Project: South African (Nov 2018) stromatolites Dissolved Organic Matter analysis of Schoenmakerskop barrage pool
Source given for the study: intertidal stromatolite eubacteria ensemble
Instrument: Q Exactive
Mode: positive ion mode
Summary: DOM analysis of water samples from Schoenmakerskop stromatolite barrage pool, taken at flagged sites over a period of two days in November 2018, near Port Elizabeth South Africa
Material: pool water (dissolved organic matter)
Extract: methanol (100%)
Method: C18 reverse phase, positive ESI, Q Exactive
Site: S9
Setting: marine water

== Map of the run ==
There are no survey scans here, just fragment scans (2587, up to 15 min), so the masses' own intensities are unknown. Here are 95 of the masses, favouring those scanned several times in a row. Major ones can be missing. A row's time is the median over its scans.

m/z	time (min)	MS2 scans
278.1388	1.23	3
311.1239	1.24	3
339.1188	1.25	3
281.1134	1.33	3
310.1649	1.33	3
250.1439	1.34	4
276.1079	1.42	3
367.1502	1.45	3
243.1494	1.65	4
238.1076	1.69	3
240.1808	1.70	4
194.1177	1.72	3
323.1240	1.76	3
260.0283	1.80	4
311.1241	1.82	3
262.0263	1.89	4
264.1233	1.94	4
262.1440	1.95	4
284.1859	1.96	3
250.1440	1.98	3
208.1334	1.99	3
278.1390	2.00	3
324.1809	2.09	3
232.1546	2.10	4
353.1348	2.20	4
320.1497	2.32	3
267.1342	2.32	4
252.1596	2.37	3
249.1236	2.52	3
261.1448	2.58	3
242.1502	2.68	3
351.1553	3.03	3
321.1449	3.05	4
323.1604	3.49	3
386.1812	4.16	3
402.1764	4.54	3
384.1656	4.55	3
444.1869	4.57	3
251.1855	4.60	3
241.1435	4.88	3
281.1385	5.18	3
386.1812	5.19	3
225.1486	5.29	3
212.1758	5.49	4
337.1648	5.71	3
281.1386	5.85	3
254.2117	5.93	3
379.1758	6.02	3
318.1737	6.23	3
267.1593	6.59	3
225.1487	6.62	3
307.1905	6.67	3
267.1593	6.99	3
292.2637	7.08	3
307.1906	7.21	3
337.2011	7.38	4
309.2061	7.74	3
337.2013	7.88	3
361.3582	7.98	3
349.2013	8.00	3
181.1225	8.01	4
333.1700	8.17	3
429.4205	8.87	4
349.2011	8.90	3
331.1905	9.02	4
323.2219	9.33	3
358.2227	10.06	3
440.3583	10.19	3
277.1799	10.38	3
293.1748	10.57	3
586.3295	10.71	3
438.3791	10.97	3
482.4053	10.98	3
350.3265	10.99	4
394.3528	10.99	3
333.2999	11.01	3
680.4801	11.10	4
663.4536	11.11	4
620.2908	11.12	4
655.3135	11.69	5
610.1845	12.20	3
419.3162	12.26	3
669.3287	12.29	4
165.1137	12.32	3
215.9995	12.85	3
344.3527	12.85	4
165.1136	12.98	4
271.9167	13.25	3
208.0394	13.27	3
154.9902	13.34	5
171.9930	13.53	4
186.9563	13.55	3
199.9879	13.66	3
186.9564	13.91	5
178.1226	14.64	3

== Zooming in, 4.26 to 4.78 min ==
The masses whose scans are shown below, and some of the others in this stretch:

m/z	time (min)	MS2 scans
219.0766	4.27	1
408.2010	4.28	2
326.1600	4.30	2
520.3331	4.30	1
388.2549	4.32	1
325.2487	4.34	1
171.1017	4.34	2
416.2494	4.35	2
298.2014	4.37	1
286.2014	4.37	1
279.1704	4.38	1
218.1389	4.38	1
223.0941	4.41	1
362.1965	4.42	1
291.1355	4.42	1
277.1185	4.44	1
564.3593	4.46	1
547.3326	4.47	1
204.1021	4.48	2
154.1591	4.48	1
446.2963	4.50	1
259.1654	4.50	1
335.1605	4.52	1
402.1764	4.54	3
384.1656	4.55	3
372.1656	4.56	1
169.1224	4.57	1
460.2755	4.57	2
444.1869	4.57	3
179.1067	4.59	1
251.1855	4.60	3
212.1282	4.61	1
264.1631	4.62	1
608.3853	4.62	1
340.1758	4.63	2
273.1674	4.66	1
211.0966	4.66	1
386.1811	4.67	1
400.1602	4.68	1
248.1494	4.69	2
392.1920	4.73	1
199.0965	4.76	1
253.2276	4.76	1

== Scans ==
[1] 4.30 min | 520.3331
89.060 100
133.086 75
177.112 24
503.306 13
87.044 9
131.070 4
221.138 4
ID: Putatively undecaethylene glycol (C22H46O12, [M+NH4]+): OCCOCCOCCOCCOCCOCCOCCOCCOCCOCCOCCO.
Peaks:
  503.306 = C22H47O12+ loss of NH3
  221.138 = C10H21O5+ from *CCOCCOCCOCCOCCO
  177.112 = C8H17O4+ from *CCOCCOCCOCCO
  133.086 = C6H13O3+ from *CCOCCOCCO
  131.070 = C6H11O3+
  89.060 = C4H9O2+ from *CCOCCO
  87.044 = C4H7O2+

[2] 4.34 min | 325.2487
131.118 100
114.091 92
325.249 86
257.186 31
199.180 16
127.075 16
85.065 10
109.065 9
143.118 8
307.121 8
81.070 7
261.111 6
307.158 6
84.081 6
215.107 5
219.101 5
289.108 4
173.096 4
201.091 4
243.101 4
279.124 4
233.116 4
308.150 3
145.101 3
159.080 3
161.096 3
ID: The ion is C18H33N2O3+. (p = 1.00).
Peaks:
  325.249 = C18H33N2O3+ (precursor)
  257.186 = C13H25N2O3+ loss of C5H8
  199.180 = C11H23N2O+
  143.118 = C7H15N2O+
  131.118 = C6H15N2O+
  127.075 = C7H11O2+
  114.091 = C6H12NO+
  109.065 = C7H9O+
  85.065 = C5H9O+
  84.081 = C5H10N+
  81.070 = C6H9+

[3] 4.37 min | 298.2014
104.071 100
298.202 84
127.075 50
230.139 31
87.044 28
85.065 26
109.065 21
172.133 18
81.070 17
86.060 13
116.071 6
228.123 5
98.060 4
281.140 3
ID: The ion is C16H28NO4+. (p = 0.99).
Peaks:
  298.202 = C16H28NO4+ (precursor)
  230.139 = C11H20NO4+ loss of C5H8
  228.123 = C11H18NO4+ loss of C5H10
  172.133 = C9H18NO2+
  127.075 = C7H11O2+
  116.071 = C5H10NO2+
  109.065 = C7H9O+
  104.071 = C4H10NO2+
  87.044 = C4H7O2+
  86.060 = C4H8NO+
  85.065 = C5H9O+
  81.070 = C6H9+

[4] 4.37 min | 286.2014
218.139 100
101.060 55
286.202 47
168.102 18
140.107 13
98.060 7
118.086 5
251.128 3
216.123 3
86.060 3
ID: The ion is C15H28NO4+. (p = 0.96).
Peaks:
  286.202 = C15H28NO4+ (precursor)
  218.139 = C10H20NO4+ loss of C5H8
  168.102 = C9H14NO2+
  140.107 = C8H14NO+
  118.086 = C5H12NO2+
  101.060 = C5H9O2+
  98.060 = C5H8NO+

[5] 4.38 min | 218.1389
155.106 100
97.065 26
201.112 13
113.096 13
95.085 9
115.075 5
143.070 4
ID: The ion is C10H20NO4+. (p = 1.00).
Peaks:
  201.112 = C10H17O4+ loss of NH3
  155.106 = C9H15O2+ loss of CH5NO2
  143.070 = C7H11O3+ loss of C3H9NO
  115.075 = C6H11O2+
  113.096 = C7H13O+
  97.065 = C6H9O+
  95.085 = C7H11+

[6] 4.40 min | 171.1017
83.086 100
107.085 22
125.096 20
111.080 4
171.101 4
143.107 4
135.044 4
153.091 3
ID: The ion is C9H15O3+. (p = 1.00). Class: Lactones.
Peaks:
  171.101 = C9H15O3+ (precursor)
  125.096 = C8H13O+ loss of CH2O2
  107.085 = C8H11+ loss of CH2O2 + H2O
  83.086 = C6H11+ loss of C3H4O3

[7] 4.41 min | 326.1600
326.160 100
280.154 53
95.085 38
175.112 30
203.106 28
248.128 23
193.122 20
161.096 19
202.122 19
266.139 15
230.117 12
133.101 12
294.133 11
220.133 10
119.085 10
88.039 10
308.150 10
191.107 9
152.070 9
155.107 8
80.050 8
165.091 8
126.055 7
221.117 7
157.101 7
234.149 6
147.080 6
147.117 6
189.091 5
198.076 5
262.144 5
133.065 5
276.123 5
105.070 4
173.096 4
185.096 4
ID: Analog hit: 3-Pyrrolidineacetic acid, 2-carboxy-4-[(1Z,3E,5R)-5-carboxy-1-methyl-1,3-hexadien-1-yl]-, (2S,3S,4S)- | CC(=CC=CC(C)C(=O)O)C1CNC(C(=O)O)C1CC(=O)O | [M+H]+ | delta +14.0157 | +CH2. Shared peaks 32, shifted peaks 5. Ion C16H24NO6+, neutral C16H23NO6. Suggests one more CH2 (methylated form or homolog). The link is tentative.
Peaks:
  326.160 = C16H24NO6+ (precursor)
  308.150 = C16H22NO5+ loss of H2O
  294.133 = C15H20NO5+ loss of CH4O
  280.154 = C15H22NO4+ loss of CH2O2
  276.123 = C15H18NO4+
  266.139 = C14H20NO4+ loss of C2H4O2
  262.144 = C15H20NO3+ loss of CH2O2 + H2O
  248.128 = C14H18NO3+ loss of C2H6O3
  234.149 = C14H20NO2+ loss of C2H4O4
  230.117 = C14H16NO2+
  221.117 = C13H17O3+
  220.133 = C13H18NO2+
  203.106 = C13H15O2+
  202.122 = C13H16NO+
  198.076 = C9H12NO4+
  193.122 = C12H17O2+
  191.107 = C12H15O2+
  189.091 = C12H13O2+
  185.096 = C13H13O+
  175.112 = C12H15O+
  173.096 = C12H13O+
  165.091 = C10H13O2+
  161.096 = C11H13O+
  157.101 = C12H13+
  155.107 = C9H15O2+
  152.070 = C8H10NO2+
  147.117 = C11H15+
  147.080 = C10H11O+
  133.101 = C10H13+
  133.065 = C9H9O+
  126.055 = C6H8NO2+
  119.085 = C9H11+
  105.070 = C8H9+
  95.085 = C7H11+
  88.039 = C3H6NO2+
  80.050 = C5H6N+

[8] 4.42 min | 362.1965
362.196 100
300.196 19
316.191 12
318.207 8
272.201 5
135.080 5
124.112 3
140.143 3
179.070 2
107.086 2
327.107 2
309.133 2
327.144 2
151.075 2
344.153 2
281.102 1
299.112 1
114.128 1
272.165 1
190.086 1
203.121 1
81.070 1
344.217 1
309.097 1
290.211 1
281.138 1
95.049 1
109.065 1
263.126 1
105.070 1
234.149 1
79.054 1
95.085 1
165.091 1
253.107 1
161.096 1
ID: Ion C20H28NO5+, likely [M+H]+ of C20H27NO5; structure open. (p = 0.71).
Peaks:
  362.196 = C20H28NO5+ (precursor)
  318.207 = C19H28NO3+ loss of CO2
  316.191 = C19H26NO3+ loss of CH2O2
  300.196 = C19H26NO2+ loss of CH2O3
  290.211 = C18H28NO2+ loss of C2O3
  281.138 = C15H21O5+ loss of C5H7N
  272.201 = C18H26NO+ loss of C2H2O4
  272.165 = C17H22NO2+ loss of C3H6O3
  253.107 = C13H17O5+
  234.149 = C14H20NO2+
  190.086 = C11H12NO2+
  179.070 = C10H11O3+
  165.091 = C10H13O2+
  161.096 = C11H13O+
  151.075 = C9H11O2+
  140.143 = C9H18N+
  135.080 = C9H11O+
  124.112 = C8H14N+
  114.128 = C7H16N+
  109.065 = C7H9O+
  107.086 = C8H11+
  105.070 = C8H9+
  95.085 = C7H11+
  95.049 = C6H7O+
  81.070 = C6H9+
  79.054 = C6H7+

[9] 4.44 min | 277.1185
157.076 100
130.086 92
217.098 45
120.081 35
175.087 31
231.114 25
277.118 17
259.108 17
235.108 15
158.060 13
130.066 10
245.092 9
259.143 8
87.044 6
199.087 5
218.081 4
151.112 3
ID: Ion C14H17N2O4+, likely [M+H]+ of C14H16N2O4; structure open. (p = 0.87).
Peaks:
  277.118 = C14H17N2O4+ (precursor)
  259.108 = C14H15N2O3+ loss of H2O
  245.092 = C13H13N2O3+ loss of CH4O
  235.108 = C12H15N2O3+ loss of C2H2O
  231.114 = C13H15N2O2+ loss of CH2O2
  217.098 = C12H13N2O2+ loss of C2H4O2
  199.087 = C12H11N2O+ loss of C2H6O3
  175.087 = C10H11N2O+
  158.060 = C10H8NO+
  157.076 = C10H9N2+
  130.086 = C6H12NO2+
  130.066 = C9H8N+
  120.081 = C8H10N+
  87.044 = C4H7O2+
Candidates for C14H16N2O4 [M+H]+, with the chance of each:
  COC(=O)C1CC2(O)c3ccccc3NC2N1C(C)=O, p=14%
  COC(=O)C(Cc1c(O)[nH]c2ccccc12)NC(C)=O, p=5%
  methyl 2-acetamido-3-(1-hydroxyindol-3-yl)propanoate, COC(=O)C(Cc1cn(O)c2ccccc12)NC(C)=O, p=4%
  other, p=77%

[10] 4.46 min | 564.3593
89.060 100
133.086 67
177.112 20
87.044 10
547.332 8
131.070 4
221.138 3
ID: Neutral formula C24H50O13 ([M+NH4]+); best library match dodecaethylene glycol, SMILES OCCOCCOCCOCCOCCOCCOCCOCCOCCOCCOCCOCCO.
Peaks:
  547.332 = C24H51O13+ loss of NH3
  221.138 = C10H21O5+ from *CCOCCOCCOCCOCCO
  177.112 = C8H17O4+ from *CCOCCOCCOCCO
  133.086 = C6H13O3+ from *CCOCCOCCO
  131.070 = C6H11O3+
  89.060 = C4H9O2+ from *CCOCCO
  87.044 = C4H7O2+

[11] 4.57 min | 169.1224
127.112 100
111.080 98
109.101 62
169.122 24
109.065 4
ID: The ion is C10H17O2+. (p = 1.00).
Peaks:
  169.122 = C10H17O2+ (precursor)
  127.112 = C8H15O+ loss of C2H2O
  111.080 = C7H11O+ loss of C3H6O
  109.101 = C8H13+ loss of C2H4O2

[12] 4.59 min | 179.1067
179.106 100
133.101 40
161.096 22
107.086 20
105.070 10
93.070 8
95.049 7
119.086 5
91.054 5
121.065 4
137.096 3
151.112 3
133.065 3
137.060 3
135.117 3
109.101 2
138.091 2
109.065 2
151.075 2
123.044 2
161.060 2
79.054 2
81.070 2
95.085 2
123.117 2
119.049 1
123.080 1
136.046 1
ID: The ion is C11H15O2+. (p = 1.00).
Peaks:
  179.106 = C11H15O2+ (precursor)
  161.096 = C11H13O+ loss of H2O
  151.112 = C10H15O+ loss of CO
  151.075 = C9H11O2+ loss of C2H4
  137.096 = C9H13O+ loss of C2H2O
  137.060 = C8H9O2+ loss of C3H6
  135.117 = C10H15+ loss of CO2
  133.101 = C10H13+ loss of CH2O2
  133.065 = C9H9O+ loss of C2H6O
  123.044 = C7H7O2+ loss of C4H8
  121.065 = C8H9O+ loss of C3H6O
  119.086 = C9H11+ loss of C2H4O2
  109.101 = C8H13+ loss of C3H2O2
  109.065 = C7H9O+ loss of C4H6O
  107.086 = C8H11+ loss of C3H4O2
  105.070 = C8H9+ loss of C3H6O2
  95.085 = C7H11+ loss of C4H4O2
  95.049 = C6H7O+ loss of C5H8O
  93.070 = C7H9+ loss of C4H6O2
  91.054 = C7H7+ loss of C4H8O2
  81.070 = C6H9+ loss of C5H6O2
  79.054 = C6H7+

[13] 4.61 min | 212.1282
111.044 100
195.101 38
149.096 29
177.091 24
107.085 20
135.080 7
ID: Ion C11H18NO3+, likely [M+NH4]+ of C11H14O3; structure open. (p = 0.96).
Peaks:
  195.101 = C11H15O3+ loss of NH3
  177.091 = C11H13O2+ loss of H2O + NH3
  149.096 = C10H13O+ loss of CH5NO2
  135.080 = C9H11O+ loss of C2H7NO2
  111.044 = C6H7O2+
  107.085 = C8H11+

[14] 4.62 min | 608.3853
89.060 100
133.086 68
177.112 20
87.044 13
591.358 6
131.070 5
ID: Tentative: HO-PEG13-OH (C26H54O14, [M+NH4]+), OCCOCCOCCOCCOCCOCCOCCOCCOCCOCCOCCOCCOCCO, or a close isomer.
Peaks:
  177.112 = C8H17O4+
  133.086 = C6H13O3+
  89.060 = C4H9O2+
  87.044 = C4H7O2+

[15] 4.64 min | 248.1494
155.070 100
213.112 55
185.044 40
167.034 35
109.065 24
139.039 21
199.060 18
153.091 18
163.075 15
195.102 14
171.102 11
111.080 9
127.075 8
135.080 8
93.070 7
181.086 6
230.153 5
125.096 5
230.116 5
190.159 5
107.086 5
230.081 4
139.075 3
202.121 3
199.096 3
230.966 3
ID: Ion C11H22NO5+, likely [M+NH4]+ of C11H18O5; structure open. (p = 0.99).
Peaks:
  213.112 = C11H17O4+ loss of H2O + NH3
  195.102 = C11H15O3+ loss of 2 H2O + NH3
  181.086 = C10H13O3+
  171.102 = C9H15O3+ loss of C2H7NO2
  163.075 = C10H11O2+
  155.070 = C8H11O3+
  153.091 = C9H13O2+
  135.080 = C9H11O+
  127.075 = C7H11O2+
  125.096 = C8H13O+
  111.080 = C7H11O+
  109.065 = C7H9O+
  107.086 = C8H11+
  93.070 = C7H9+

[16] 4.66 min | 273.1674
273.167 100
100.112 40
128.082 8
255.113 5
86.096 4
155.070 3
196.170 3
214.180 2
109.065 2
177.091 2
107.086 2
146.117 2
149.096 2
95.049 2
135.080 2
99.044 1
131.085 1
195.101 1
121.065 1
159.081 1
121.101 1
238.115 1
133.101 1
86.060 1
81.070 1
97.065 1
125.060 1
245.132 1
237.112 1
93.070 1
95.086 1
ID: Fragments with one fitting formula: 128.082 C5H10N3O+, 100.112 C6H14N+, 86.096 C5H12N+. Formula: undetermined. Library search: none.

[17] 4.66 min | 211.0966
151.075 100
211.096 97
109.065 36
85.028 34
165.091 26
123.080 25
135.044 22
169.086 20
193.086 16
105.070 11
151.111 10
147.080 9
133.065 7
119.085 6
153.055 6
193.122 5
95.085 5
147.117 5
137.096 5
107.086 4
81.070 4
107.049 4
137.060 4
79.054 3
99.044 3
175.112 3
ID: Ion C11H15O4+, likely [M+H]+ of C11H14O4; structure open. (p = 0.92).
Peaks:
  211.096 = C11H15O4+ (precursor)
  193.086 = C11H13O3+ loss of H2O
  169.086 = C9H13O3+ loss of C2H2O
  165.091 = C10H13O2+ loss of CH2O2
  153.055 = C8H9O3+ loss of C3H6O
  151.075 = C9H11O2+ loss of C2H4O2
  147.080 = C10H11O+ loss of CH2O2 + H2O
  137.096 = C9H13O+ loss of C2H2O3
  135.044 = C8H7O2+ loss of C3H8O2
  133.065 = C9H9O+ loss of C2H6O3
  123.080 = C8H11O+ loss of C3H4O3
  119.085 = C9H11+ loss of C2H4O4
  109.065 = C7H9O+
  105.070 = C8H9+
  95.085 = C7H11+
  85.028 = C4H5O2+

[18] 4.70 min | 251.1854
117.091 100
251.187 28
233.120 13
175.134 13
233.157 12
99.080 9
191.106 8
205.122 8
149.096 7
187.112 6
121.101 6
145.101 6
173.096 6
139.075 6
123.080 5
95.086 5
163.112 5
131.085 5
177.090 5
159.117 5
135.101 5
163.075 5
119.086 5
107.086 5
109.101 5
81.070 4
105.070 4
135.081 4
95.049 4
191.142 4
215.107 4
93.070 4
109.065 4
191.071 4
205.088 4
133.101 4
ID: Ion C12H27O5+, likely [M+H]+ of C12H26O5; structure open. (p = 0.97). Class: Organooxygen compounds.
Peaks:
  251.187 = C12H27O5+ (precursor)
  163.112 = C11H15O+
  149.096 = C10H13O+
  135.101 = C6H15O3+
  135.081 = C9H11O+
  131.085 = C10H11+
  123.080 = C8H11O+
  121.101 = C9H13+
  119.086 = C9H11+
  117.091 = C6H13O2+
  109.101 = C8H13+
  109.065 = C7H9O+
  107.086 = C8H11+
  105.070 = C8H9+
  99.080 = C6H11O+
  95.086 = C7H11+
  95.049 = C6H7O+
  93.070 = C7H9+
  81.070 = C6H9+
Candidates for C12H26O5 [M+H]+, with the chance of each:
  Tetrapropylene glycol, CC(O)COC(C)COC(C)COC(C)CO, p=16%
  3-[3-[3-(3-hydroxypropoxy)propoxy]propoxy]propan-1-ol, OCCCOCCCOCCCOCCCO, p=7%
  CC(O)COC(C)COCC(C)OCC(C)O, p=6%
  CC(O)COCC(C)OC(C)COCC(C)O, p=4%
  other, p=67%

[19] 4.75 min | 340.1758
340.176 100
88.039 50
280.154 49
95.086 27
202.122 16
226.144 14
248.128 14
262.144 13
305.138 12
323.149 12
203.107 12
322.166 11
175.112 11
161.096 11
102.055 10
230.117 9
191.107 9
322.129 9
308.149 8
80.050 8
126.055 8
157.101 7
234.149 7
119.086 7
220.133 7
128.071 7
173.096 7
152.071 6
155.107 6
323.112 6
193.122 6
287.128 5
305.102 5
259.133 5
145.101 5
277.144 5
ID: The ion is C17H26NO6+. (p = 1.00).
Peaks:
  340.176 = C17H26NO6+ (precursor)
  323.149 = C17H23O6+ loss of NH3
  322.166 = C17H24NO5+ loss of H2O
  308.149 = C16H22NO5+ loss of CH4O
  305.138 = C17H21O5+ loss of H2O + NH3
  287.128 = C17H19O4+ loss of 2 H2O + NH3
  280.154 = C15H22NO4+ loss of C2H4O2
  277.144 = C16H21O4+ loss of CH5NO2
  262.144 = C15H20NO3+ loss of C2H6O3
  259.133 = C16H19O3+
  248.128 = C14H18NO3+ loss of C3H8O3
  234.149 = C14H20NO2+
  230.117 = C14H16NO2+
  226.144 = C12H20NO3+
  220.133 = C13H18NO2+
  203.107 = C13H15O2+
  202.122 = C13H16NO+
  193.122 = C12H17O2+
  191.107 = C12H15O2+
  175.112 = C12H15O+
  173.096 = C12H13O+
  161.096 = C11H13O+
  157.101 = C12H13+
  155.107 = C9H15O2+
  152.071 = C8H10NO2+
  145.101 = C11H13+
  128.071 = C6H10NO2+
  126.055 = C6H8NO2+
  119.086 = C9H11+
  102.055 = C4H8NO2+
  95.086 = C7H11+
  88.039 = C3H6NO2+
  80.050 = C5H6N+

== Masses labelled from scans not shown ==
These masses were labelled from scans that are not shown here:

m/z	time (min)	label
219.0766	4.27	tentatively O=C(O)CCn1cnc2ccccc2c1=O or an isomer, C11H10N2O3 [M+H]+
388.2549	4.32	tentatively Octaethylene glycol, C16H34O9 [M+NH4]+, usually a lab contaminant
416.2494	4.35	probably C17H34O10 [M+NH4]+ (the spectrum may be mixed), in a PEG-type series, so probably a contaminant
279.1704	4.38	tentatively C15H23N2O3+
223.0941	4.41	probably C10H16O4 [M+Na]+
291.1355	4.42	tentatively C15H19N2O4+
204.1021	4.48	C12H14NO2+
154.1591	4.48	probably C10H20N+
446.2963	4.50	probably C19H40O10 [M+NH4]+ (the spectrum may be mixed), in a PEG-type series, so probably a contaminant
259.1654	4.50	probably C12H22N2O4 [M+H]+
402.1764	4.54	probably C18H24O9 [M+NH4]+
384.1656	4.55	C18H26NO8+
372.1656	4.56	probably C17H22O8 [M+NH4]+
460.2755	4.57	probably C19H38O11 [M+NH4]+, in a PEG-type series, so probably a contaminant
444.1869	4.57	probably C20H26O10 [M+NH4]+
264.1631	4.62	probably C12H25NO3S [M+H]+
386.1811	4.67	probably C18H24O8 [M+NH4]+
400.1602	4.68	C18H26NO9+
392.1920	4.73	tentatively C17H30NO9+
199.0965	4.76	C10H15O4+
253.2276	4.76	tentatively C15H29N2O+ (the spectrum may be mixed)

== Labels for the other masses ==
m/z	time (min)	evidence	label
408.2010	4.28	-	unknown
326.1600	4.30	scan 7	probably C16H23NO6 [M+H]+
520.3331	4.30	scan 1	putatively undecaethylene glycol, C22H46O12 [M+NH4]+, usually a lab contaminant
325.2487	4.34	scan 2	C18H33N2O3+
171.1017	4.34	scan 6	C9H15O3+
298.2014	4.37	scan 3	C16H28NO4+
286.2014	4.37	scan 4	C15H28NO4+
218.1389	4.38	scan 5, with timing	probably [M+NH4]+ of the molecule that gives 223.0941 (C10H16O4)
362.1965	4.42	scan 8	probably C20H27NO5 [M+H]+
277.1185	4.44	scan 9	probably C14H16N2O4 [M+H]+
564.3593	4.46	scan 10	putatively dodecaethylene glycol, C24H50O13 [M+NH4]+, usually a lab contaminant
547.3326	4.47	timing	probably [M+H]+ of the molecule that gives 564.3593 (putatively dodecaethylene glycol), usually a lab contaminant
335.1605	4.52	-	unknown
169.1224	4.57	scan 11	C10H17O2+
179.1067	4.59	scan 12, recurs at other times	C11H15O2+ (perhaps background, or a peak's tail)
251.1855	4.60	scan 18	probably C12H26O5 [M+H]+
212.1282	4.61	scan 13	probably C11H14O3 [M+NH4]+
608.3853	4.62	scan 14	tentatively HO-PEG13-OH or an isomer, C26H54O14 [M+NH4]+, usually a lab contaminant
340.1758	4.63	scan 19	C17H26NO6+
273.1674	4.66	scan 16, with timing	probably [M+Na]+ of the molecule that gives 251.1855 (C12H26O5)
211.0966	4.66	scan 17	probably C11H14O4 [M+H]+
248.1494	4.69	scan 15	probably C11H18O5 [M+NH4]+

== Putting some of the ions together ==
- At 4.41 min, 2 masses probably come from one molecule, C10H16O4: 223.0941 [M+Na]+ and 218.1389 [M+NH4]+.
- At 4.46 min, 2 masses probably come from one molecule, putatively dodecaethylene glycol (C24H50O13), usually a lab contaminant: 564.3593 [M+NH4]+ and 547.3326 [M+H]+.
- At 4.60 min, 2 masses probably come from one molecule, C12H26O5: 251.1855 [M+H]+ and 273.1674 [M+Na]+.